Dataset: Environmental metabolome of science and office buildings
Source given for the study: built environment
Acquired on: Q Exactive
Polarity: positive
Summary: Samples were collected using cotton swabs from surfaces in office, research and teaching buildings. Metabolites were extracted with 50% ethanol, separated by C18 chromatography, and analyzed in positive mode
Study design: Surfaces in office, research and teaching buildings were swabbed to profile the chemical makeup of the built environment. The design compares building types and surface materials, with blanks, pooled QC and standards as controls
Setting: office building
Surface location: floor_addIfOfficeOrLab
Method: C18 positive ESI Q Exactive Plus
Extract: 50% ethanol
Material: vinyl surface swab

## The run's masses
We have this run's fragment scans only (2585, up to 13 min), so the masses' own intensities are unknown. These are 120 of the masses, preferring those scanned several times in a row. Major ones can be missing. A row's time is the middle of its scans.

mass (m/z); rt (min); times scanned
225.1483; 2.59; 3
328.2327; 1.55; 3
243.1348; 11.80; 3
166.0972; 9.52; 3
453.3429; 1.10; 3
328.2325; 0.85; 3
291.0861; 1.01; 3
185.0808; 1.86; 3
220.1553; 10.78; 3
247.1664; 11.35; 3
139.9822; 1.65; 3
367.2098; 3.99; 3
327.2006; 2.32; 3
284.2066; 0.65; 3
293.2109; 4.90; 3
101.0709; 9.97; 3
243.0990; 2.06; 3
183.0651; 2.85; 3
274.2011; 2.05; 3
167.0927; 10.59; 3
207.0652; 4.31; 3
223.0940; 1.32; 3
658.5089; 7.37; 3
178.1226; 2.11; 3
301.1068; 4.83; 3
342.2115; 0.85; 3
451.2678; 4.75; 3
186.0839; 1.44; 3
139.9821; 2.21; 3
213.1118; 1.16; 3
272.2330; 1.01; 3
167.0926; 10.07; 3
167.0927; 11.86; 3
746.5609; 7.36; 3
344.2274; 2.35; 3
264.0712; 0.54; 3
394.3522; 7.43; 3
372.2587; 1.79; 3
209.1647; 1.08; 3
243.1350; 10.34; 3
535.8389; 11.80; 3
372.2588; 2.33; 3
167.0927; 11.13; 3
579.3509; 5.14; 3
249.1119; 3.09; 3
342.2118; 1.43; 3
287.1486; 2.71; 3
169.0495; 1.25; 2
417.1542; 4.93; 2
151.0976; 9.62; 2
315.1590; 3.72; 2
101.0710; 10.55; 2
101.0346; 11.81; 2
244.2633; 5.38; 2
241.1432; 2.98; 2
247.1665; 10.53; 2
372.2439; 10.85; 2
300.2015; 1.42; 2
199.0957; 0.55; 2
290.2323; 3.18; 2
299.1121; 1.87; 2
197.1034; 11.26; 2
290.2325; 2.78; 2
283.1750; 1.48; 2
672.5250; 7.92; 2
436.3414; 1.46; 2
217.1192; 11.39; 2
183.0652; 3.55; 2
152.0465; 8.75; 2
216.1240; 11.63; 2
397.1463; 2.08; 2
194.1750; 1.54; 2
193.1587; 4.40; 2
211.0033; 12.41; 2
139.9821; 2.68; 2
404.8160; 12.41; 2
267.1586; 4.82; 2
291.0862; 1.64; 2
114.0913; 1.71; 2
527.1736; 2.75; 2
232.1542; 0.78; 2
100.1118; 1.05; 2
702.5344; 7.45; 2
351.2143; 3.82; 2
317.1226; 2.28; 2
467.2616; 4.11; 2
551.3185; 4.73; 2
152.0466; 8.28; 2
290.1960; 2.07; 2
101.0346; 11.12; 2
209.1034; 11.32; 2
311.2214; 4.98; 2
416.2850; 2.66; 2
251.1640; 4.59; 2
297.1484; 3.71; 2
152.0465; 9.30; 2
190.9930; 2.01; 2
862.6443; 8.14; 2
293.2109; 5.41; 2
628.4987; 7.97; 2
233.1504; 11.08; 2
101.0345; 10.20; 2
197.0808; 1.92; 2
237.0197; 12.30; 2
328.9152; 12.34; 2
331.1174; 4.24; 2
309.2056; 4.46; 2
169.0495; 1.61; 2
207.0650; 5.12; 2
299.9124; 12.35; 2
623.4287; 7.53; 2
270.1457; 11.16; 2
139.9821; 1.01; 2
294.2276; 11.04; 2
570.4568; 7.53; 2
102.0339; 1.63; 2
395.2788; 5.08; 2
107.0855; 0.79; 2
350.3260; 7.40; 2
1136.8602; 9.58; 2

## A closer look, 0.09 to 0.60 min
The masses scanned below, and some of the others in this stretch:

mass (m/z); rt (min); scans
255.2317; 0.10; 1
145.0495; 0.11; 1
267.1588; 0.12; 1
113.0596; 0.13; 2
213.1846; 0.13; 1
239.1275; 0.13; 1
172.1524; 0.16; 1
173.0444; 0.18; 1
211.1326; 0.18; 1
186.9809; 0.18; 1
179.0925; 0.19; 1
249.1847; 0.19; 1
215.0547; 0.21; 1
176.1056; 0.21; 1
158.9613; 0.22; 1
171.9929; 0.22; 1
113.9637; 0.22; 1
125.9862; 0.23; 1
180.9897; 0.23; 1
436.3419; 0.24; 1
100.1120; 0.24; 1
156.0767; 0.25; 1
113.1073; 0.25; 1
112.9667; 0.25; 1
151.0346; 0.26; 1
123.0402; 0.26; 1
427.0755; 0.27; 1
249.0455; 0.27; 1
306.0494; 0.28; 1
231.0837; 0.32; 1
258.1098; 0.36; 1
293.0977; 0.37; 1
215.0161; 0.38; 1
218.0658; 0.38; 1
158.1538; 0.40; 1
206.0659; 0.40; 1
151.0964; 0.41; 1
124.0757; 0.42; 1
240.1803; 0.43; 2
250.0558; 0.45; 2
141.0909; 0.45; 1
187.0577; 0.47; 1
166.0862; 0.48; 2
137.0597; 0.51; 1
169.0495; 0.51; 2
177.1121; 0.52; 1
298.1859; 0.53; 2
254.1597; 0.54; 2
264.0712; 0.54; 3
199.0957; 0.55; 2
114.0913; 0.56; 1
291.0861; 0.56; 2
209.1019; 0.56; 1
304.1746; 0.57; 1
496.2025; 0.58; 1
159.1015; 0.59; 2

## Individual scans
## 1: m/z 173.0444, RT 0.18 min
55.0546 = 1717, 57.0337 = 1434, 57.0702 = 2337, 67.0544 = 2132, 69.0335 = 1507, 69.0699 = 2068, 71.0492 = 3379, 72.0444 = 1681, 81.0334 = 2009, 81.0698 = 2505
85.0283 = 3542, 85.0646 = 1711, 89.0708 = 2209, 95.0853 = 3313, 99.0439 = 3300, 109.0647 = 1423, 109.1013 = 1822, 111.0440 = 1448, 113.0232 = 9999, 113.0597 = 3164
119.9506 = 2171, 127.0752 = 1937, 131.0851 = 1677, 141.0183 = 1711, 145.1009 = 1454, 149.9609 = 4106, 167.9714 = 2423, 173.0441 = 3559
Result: Ion formula probably C7H9O5+.
Annotated peaks: 55.0546 C4H7+ | 57.0337 C3H5O+ | 57.0702 C4H9+ | 67.0544 C5H7+ | 69.0335 C4H5O+ | 71.0492 C4H7O+ | 81.0334 C5H5O+ loss of C2H4O4 | 85.0283 C4H5O2+ loss of C3H4O3 | 85.0646 C5H9O+ loss of C2O4 | 99.0439 C5H7O2+ loss of C2H2O3 | 111.0440 C6H7O2+ loss of CH2O3 | 113.0232 C5H5O3+ loss of C2H4O2 | 141.0183 C6H5O4+ loss of CH4O | 173.0441 precursor

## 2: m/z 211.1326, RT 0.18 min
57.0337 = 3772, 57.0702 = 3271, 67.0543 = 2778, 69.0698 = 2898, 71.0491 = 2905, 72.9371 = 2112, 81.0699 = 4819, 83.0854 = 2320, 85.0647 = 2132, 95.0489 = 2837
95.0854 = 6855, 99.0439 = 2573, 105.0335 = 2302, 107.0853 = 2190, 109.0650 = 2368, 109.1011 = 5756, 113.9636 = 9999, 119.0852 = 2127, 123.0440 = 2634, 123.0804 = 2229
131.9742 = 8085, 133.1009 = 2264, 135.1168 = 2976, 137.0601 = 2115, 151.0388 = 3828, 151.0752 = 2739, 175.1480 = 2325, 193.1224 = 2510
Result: Ion C12H19O3+, likely [M+H]+ of C12H18O3; structure open.
Annotated peaks: 57.0337 C3H5O+ | 57.0702 C4H9+ | 67.0543 C5H7+ | 69.0698 C5H9+ | 71.0491 C4H7O+ | 81.0699 C6H9+ | 83.0854 C6H11+ | 85.0647 C5H9O+ | 95.0489 C6H7O+ | 95.0854 C7H11+ | 99.0439 C5H7O2+ | 105.0335 C7H5O+ | 107.0853 C8H11+ | 109.0650 C7H9O+ | 109.1011 C8H13+ | 119.0852 C9H11+ loss of C3H8O3 | 123.0440 C7H7O2+ loss of C5H12O | 123.0804 C8H11O+ loss of C4H8O2 | 133.1009 C10H13+ loss of C2H6O3 | 135.1168 C10H15+ loss of C2H4O3 | 137.0601 C8H9O2+ loss of C4H10O | 151.0752 C9H11O2+ loss of C3H8O | 193.1224 C12H17O2+ loss of H2O

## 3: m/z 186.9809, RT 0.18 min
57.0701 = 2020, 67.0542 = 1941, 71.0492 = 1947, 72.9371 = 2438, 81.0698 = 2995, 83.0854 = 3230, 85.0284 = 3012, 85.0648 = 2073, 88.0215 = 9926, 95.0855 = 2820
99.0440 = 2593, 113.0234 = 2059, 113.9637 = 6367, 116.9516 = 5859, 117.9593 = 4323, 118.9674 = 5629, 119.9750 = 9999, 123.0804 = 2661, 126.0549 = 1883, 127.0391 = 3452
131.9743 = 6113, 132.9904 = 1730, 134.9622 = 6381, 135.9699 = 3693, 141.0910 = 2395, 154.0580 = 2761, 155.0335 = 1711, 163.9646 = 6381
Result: Reads as inorganic or metal-containing ion. A better scan would help confirm this.

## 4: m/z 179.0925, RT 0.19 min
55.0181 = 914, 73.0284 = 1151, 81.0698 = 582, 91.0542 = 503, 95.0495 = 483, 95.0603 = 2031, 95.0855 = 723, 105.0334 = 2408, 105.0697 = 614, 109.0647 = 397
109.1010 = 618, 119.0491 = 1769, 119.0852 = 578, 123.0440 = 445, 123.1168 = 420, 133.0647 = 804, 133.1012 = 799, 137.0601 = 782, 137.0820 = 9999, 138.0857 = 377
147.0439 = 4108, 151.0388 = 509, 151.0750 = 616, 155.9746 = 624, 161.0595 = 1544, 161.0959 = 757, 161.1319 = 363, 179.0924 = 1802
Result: Ion C8H11N4O+, likely [M+H]+ of C8H10N4O; structure open. A better scan would help confirm this.
Annotated peaks: 55.0181 C3H3O+ | 81.0698 C6H9+ loss of C2H2N4O | 95.0495 C6H7O+ loss of C2H4N4 | 95.0603 C5H7N2+ loss of C3H4N2O | 137.0820 C6H9N4+ loss of C2H2O | 179.0924 precursor

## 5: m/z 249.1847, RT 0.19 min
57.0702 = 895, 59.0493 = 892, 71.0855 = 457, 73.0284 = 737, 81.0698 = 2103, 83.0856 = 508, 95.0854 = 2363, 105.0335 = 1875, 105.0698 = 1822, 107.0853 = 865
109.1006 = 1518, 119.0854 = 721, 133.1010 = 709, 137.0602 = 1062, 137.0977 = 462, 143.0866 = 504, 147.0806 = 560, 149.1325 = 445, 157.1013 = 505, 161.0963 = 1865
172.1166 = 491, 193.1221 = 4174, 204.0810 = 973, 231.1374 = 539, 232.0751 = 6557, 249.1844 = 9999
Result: Ion C16H25O2+, likely [M+H]+ of C16H24O2; structure open.
Annotated peaks: 57.0702 C4H9+ | 59.0493 C3H7O+ | 71.0855 C5H11+ | 73.0284 C3H5O2+ | 81.0698 C6H9+ | 83.0856 C6H11+ | 95.0854 C7H11+ | 105.0335 C7H5O+ | 105.0698 C8H9+ | 107.0853 C8H11+ | 109.1006 C8H13+ | 119.0854 C9H11+ | 133.1010 C10H13+ | 137.0602 C8H9O2+ | 147.0806 C10H11O+ | 149.1325 C11H17+ | 161.0963 C11H13O+ loss of C5H12O | 193.1221 C12H17O2+ loss of C4H8 | 249.1844 precursor

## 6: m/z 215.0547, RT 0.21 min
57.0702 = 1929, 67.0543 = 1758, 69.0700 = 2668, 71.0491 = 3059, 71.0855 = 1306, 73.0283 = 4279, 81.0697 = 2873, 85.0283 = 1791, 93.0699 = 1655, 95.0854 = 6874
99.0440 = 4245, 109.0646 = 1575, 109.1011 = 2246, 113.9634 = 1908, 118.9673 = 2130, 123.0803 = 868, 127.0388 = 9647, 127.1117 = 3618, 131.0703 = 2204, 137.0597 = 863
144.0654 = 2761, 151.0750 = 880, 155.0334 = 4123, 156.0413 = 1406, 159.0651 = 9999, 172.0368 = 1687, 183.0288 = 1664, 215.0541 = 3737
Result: Ion C9H11O6+, likely [M+H]+ of C9H10O6; structure open.
Annotated peaks: 67.0543 C5H7+ | 69.0700 C5H9+ | 71.0491 C4H7O+ | 73.0283 C3H5O2+ | 81.0697 C6H9+ | 85.0283 C4H5O2+ | 93.0699 C7H9+ | 99.0440 C5H7O2+ | 109.0646 C7H9O+ | 127.0388 C6H7O3+ loss of C3H4O3 | 131.0703 C6H11O3+ loss of C3O3 | 137.0597 C8H9O2+ loss of CH2O4 | 155.0334 C7H7O4+ loss of C2H4O2 | 156.0413 C7H8O4+• | 159.0651 C7H11O4+ loss of C2O2 | 172.0368 C7H8O5+• | 183.0288 C8H7O5+ loss of CH4O | 215.0541 precursor

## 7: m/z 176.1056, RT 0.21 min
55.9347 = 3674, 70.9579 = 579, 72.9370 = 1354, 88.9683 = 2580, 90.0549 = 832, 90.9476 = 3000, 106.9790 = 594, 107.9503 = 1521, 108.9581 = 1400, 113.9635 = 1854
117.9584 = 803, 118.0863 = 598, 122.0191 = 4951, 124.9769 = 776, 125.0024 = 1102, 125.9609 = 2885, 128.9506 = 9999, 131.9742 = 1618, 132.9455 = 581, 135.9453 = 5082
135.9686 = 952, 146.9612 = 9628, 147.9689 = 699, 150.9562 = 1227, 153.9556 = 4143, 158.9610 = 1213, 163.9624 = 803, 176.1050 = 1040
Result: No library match. No confident formula.

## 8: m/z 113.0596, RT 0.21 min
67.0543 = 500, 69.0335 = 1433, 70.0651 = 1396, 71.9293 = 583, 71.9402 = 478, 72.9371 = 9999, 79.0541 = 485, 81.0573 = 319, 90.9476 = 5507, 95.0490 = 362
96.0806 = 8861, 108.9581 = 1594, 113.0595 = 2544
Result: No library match. No confident formula. Small ions: 69.0335 C4H5O+.

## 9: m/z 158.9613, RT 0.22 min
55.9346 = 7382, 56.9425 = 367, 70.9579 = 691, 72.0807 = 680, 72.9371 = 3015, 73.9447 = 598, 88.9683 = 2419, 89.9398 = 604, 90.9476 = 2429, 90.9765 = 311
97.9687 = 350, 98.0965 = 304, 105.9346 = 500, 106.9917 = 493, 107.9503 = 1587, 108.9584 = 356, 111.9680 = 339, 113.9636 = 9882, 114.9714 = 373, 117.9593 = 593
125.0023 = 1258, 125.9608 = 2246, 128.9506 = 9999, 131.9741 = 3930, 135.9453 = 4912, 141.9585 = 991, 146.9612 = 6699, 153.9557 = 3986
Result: Reads as salt cluster ion.

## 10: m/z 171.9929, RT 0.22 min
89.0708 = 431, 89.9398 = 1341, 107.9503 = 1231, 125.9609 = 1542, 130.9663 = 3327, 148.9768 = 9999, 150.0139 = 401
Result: Reads as inorganic or metal-containing ion.

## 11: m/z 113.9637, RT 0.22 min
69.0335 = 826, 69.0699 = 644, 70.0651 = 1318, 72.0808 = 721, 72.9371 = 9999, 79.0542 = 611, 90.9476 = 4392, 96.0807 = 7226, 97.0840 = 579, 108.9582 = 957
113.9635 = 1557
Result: Probably not a sample metabolite as such: iron adduct ion, FeC2H4NO+. A better scan would help confirm this.

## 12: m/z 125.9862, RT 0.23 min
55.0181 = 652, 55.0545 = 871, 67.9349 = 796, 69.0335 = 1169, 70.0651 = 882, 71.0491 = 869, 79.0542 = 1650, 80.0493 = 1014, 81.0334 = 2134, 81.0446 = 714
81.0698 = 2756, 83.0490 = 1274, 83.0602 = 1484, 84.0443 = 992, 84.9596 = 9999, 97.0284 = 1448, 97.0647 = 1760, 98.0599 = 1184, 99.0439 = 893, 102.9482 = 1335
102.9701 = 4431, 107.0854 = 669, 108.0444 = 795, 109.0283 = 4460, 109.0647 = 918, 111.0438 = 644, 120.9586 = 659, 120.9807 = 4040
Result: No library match. No confident formula.

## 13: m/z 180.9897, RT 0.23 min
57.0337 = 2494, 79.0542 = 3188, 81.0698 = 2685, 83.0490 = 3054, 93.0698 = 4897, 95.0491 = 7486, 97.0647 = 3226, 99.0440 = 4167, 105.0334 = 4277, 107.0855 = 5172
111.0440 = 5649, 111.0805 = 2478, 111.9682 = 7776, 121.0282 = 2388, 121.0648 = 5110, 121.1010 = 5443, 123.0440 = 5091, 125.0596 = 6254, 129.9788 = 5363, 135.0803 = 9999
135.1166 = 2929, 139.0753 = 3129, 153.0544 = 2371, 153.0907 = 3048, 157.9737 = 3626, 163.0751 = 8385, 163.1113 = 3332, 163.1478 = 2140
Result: Reads as inorganic or metal-containing ion. A better scan would help confirm this.

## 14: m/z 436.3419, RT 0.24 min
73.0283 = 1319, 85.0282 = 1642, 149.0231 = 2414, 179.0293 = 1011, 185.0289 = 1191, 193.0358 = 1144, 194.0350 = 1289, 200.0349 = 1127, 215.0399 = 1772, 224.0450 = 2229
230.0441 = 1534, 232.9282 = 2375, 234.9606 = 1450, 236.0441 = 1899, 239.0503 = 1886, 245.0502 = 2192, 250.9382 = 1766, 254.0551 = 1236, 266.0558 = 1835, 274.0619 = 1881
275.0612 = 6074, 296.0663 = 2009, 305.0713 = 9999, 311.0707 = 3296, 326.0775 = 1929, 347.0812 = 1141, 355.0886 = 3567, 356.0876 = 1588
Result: Ion formula probably C26H46NO4+. A better scan would help confirm this. Much of the strong signal is not assigned to this ion.

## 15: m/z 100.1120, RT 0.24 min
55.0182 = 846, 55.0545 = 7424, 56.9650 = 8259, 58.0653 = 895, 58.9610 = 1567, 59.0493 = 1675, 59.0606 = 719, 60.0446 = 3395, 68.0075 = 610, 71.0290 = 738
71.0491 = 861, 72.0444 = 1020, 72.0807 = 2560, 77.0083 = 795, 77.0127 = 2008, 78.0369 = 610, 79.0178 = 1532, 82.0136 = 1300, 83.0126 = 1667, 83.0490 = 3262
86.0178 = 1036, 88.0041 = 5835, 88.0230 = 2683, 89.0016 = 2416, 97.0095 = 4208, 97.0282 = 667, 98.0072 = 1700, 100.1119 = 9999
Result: Ion C6H14N+, likely [M+H]+ of C6H13N; structure open.

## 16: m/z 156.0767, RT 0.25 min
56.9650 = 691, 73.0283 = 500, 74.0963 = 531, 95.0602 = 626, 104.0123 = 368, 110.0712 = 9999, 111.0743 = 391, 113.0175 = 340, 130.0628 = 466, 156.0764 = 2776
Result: Tentatively histidine, NC(Cc1c[nH]cn1)C(=O)O (C6H9N3O2, [M+H]+). A better scan would help confirm this.
Chance of each structure for C6H9N3O2 [M+H]+: 54% histidine, NC(Cc1c[nH]cn1)C(=O)O | 46% none of these
Annotated peaks: 73.0283 C3H5O2+ loss of C3H5N3 | 95.0602 C5H7N2+ loss of CH3NO2 | 110.0712 C5H8N3+ loss of CH2O2 | 156.0764 precursor

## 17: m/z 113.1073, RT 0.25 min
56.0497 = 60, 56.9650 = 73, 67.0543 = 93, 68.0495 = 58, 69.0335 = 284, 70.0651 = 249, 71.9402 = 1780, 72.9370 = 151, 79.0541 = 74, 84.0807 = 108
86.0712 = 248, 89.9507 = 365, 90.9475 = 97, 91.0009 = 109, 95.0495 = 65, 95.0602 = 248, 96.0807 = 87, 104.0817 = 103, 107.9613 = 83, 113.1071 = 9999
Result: Ion C6H13N2+, likely [M+H]+ of C6H12N2; structure open.

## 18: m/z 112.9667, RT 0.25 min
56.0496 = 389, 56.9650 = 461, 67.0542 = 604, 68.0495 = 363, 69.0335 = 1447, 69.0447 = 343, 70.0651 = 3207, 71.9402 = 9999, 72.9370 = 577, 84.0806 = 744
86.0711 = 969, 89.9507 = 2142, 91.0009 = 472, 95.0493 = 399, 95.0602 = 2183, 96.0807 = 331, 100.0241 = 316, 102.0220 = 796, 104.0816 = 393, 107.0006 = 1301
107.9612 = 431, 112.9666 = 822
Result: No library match. No confident formula.

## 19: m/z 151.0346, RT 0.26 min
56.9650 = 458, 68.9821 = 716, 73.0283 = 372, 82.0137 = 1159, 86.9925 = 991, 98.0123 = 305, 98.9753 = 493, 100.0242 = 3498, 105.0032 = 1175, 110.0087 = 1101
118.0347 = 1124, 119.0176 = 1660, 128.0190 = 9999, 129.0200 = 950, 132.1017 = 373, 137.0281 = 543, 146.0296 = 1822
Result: Probably not a sample metabolite as such: magnesium adduct ion, MgC5H7N2O2+.

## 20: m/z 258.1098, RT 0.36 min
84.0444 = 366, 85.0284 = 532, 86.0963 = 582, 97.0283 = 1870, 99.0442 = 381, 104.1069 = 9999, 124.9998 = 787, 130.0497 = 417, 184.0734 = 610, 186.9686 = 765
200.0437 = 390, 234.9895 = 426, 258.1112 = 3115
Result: Composition C8H21NO6P+; not identified further.
Annotated peaks: 85.0284 C4H5O2+ | 86.0963 C5H12N+ | 97.0283 C5H5O2+ | 104.1069 C5H14NO+ | 124.9998 C2H6O4P+ | 130.0497 C5H8NO3+ | 184.0734 C5H15NO4P+ loss of C3H6O2 | 258.1112 precursor

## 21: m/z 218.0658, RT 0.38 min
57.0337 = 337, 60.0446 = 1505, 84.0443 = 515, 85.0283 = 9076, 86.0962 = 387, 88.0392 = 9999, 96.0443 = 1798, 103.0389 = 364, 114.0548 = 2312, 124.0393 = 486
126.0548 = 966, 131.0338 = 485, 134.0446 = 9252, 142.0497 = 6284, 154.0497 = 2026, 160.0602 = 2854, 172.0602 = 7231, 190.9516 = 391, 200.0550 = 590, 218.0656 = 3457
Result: Composition C8H12NO6+; not identified further.
Annotated peaks: 60.0446 C2H6NO+ | 84.0443 C4H6NO+ | 85.0283 C4H5O2+ | 88.0392 C3H6NO2+ | 96.0443 C5H6NO+ | 114.0548 C5H8NO2+ | 124.0393 C6H6NO2+ loss of C2H6O4 | 126.0548 C6H8NO2+ loss of C2H4O4 | 131.0338 C5H7O4+ loss of C3H5NO2 | 134.0446 C4H8NO4+ loss of C4H4O2 | 142.0497 C6H8NO3+ loss of C2H4O3 | 154.0497 C7H8NO3+ loss of CH2O2 + H2O | 160.0602 C6H10NO4+ loss of C2H2O2 | 172.0602 C7H10NO4+ loss of CH2O2 | 200.0550 C8H10NO5+ loss of H2O | 218.0656 precursor

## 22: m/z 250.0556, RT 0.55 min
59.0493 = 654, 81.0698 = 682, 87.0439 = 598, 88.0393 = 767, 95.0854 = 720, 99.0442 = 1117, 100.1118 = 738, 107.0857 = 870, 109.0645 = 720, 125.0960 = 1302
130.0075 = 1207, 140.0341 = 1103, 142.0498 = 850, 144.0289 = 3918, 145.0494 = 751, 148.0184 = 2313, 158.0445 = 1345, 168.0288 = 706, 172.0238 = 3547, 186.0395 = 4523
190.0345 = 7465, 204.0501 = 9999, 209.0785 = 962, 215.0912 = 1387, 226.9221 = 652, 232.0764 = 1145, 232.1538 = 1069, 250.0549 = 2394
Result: Ion C8H12NO8+, likely [M+H]+ of C8H11NO8; structure open.
Chance of each structure for C8H11NO8 [M+H]+: 32% 2-(1,2-dicarboxyethylamino)butanedioic acid, O=C(O)CC(NC(CC(=O)O)C(=O)O)C(=O)O | 5% 2-[(2S)-2-amino-3-carboxypropanoyl]oxybutanedioic acid, NC(CC(=O)O)C(=O)OC(CC(=O)O)C(=O)O | 63% none of these
Annotated peaks: 59.0493 C3H7O+ | 81.0698 C6H9+ | 87.0439 C4H7O2+ | 88.0393 C3H6NO2+ | 99.0442 C5H7O2+ | 109.0645 C7H9O+ | 140.0341 C6H6NO3+ | 142.0498 C6H8NO3+ | 144.0289 C5H6NO4+ | 145.0494 C6H9O4+ | 158.0445 C6H8NO4+ loss of C2H4O4 | 168.0288 C7H6NO4+ | 172.0238 C6H6NO5+ loss of C2H6O3 | 186.0395 C7H8NO5+ loss of CH2O2 + H2O | 190.0345 C6H8NO6+ loss of C2H4O2 | 204.0501 C7H10NO6+ loss of CH2O2 | 250.0549 precursor

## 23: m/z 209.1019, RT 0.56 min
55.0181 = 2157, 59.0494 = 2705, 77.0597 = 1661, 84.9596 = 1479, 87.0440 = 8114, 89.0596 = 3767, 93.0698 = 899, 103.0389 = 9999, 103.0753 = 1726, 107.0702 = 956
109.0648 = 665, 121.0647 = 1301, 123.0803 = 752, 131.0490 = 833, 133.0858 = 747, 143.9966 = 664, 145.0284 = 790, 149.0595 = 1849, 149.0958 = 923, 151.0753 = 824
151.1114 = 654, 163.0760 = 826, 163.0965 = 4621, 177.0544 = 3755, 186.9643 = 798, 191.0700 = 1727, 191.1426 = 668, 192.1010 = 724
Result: Composition C8H17O6+; not identified further.
Annotated peaks: 55.0181 C3H3O+ | 59.0494 C3H7O+ | 77.0597 C3H9O2+ | 87.0440 C4H7O2+ | 89.0596 C4H9O2+ | 93.0698 C7H9+ | 103.0389 C4H7O3+ | 103.0753 C5H11O2+ | 107.0702 C4H11O3+ | 109.0648 C7H9O+ | 133.0858 C6H13O3+ loss of C2H4O3 | 163.0965 C7H15O4+ loss of CH2O2

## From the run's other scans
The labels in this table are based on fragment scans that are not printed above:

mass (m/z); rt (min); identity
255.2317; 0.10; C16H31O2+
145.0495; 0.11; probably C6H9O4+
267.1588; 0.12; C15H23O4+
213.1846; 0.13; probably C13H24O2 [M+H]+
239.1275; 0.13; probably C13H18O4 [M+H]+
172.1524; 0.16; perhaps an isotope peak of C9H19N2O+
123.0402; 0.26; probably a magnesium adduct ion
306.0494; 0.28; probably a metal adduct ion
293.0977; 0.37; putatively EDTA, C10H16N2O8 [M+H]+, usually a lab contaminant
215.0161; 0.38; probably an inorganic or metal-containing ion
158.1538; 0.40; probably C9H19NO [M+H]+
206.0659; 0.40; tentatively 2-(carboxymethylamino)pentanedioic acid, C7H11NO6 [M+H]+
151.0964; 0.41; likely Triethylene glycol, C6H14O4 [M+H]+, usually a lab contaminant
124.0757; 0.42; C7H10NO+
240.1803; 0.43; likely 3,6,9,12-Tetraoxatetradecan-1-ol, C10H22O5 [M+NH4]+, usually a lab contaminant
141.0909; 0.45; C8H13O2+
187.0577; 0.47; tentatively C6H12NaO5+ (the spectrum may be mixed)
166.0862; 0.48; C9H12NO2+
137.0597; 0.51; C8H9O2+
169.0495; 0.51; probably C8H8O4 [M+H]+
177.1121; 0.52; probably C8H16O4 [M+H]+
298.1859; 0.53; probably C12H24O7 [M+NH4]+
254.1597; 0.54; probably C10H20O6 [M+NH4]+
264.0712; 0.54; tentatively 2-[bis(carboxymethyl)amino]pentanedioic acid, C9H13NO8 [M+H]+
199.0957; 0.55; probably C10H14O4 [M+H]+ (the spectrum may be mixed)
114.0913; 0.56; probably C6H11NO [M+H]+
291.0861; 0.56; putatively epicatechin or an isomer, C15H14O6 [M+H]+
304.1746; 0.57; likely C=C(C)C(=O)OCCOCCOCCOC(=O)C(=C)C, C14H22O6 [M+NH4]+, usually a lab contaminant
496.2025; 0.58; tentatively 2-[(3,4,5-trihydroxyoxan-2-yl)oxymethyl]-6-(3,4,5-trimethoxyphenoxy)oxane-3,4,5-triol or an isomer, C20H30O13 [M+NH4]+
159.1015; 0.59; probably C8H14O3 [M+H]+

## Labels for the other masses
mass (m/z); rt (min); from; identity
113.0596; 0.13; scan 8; unassigned
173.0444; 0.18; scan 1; tentatively C7H9O5+
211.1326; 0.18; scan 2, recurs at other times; probably C12H18O3 [M+H]+ (perhaps background, or a peak's tail)
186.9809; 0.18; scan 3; probably an inorganic or metal-containing ion
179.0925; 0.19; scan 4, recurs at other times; probably C8H10N4O [M+H]+ (perhaps background, or a peak's tail)
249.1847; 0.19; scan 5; probably C16H24O2 [M+H]+
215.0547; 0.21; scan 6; probably C9H10O6 [M+H]+
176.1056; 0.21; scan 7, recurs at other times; unassigned (perhaps background, or a peak's tail)
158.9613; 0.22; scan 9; probably a salt cluster ion
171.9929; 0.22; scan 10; probably an inorganic or metal-containing ion
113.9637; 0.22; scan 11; probably an iron adduct ion
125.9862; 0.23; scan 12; unassigned
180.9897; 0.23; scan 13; probably an inorganic or metal-containing ion
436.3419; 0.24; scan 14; tentatively C26H46NO4+ (the spectrum may be mixed)
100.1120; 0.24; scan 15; probably C6H13N [M+H]+
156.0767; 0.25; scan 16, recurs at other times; tentatively histidine, C6H9N3O2 [M+H]+ (perhaps background, or a peak's tail)
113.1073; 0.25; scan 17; probably C6H12N2 [M+H]+
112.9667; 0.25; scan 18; unassigned
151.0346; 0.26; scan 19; probably a magnesium adduct ion
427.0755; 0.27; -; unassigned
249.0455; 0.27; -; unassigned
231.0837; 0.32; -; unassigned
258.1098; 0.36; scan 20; C8H21NO6P+
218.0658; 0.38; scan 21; C8H12NO6+
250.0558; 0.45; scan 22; probably C8H11NO8 [M+H]+
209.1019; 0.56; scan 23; C8H17O6+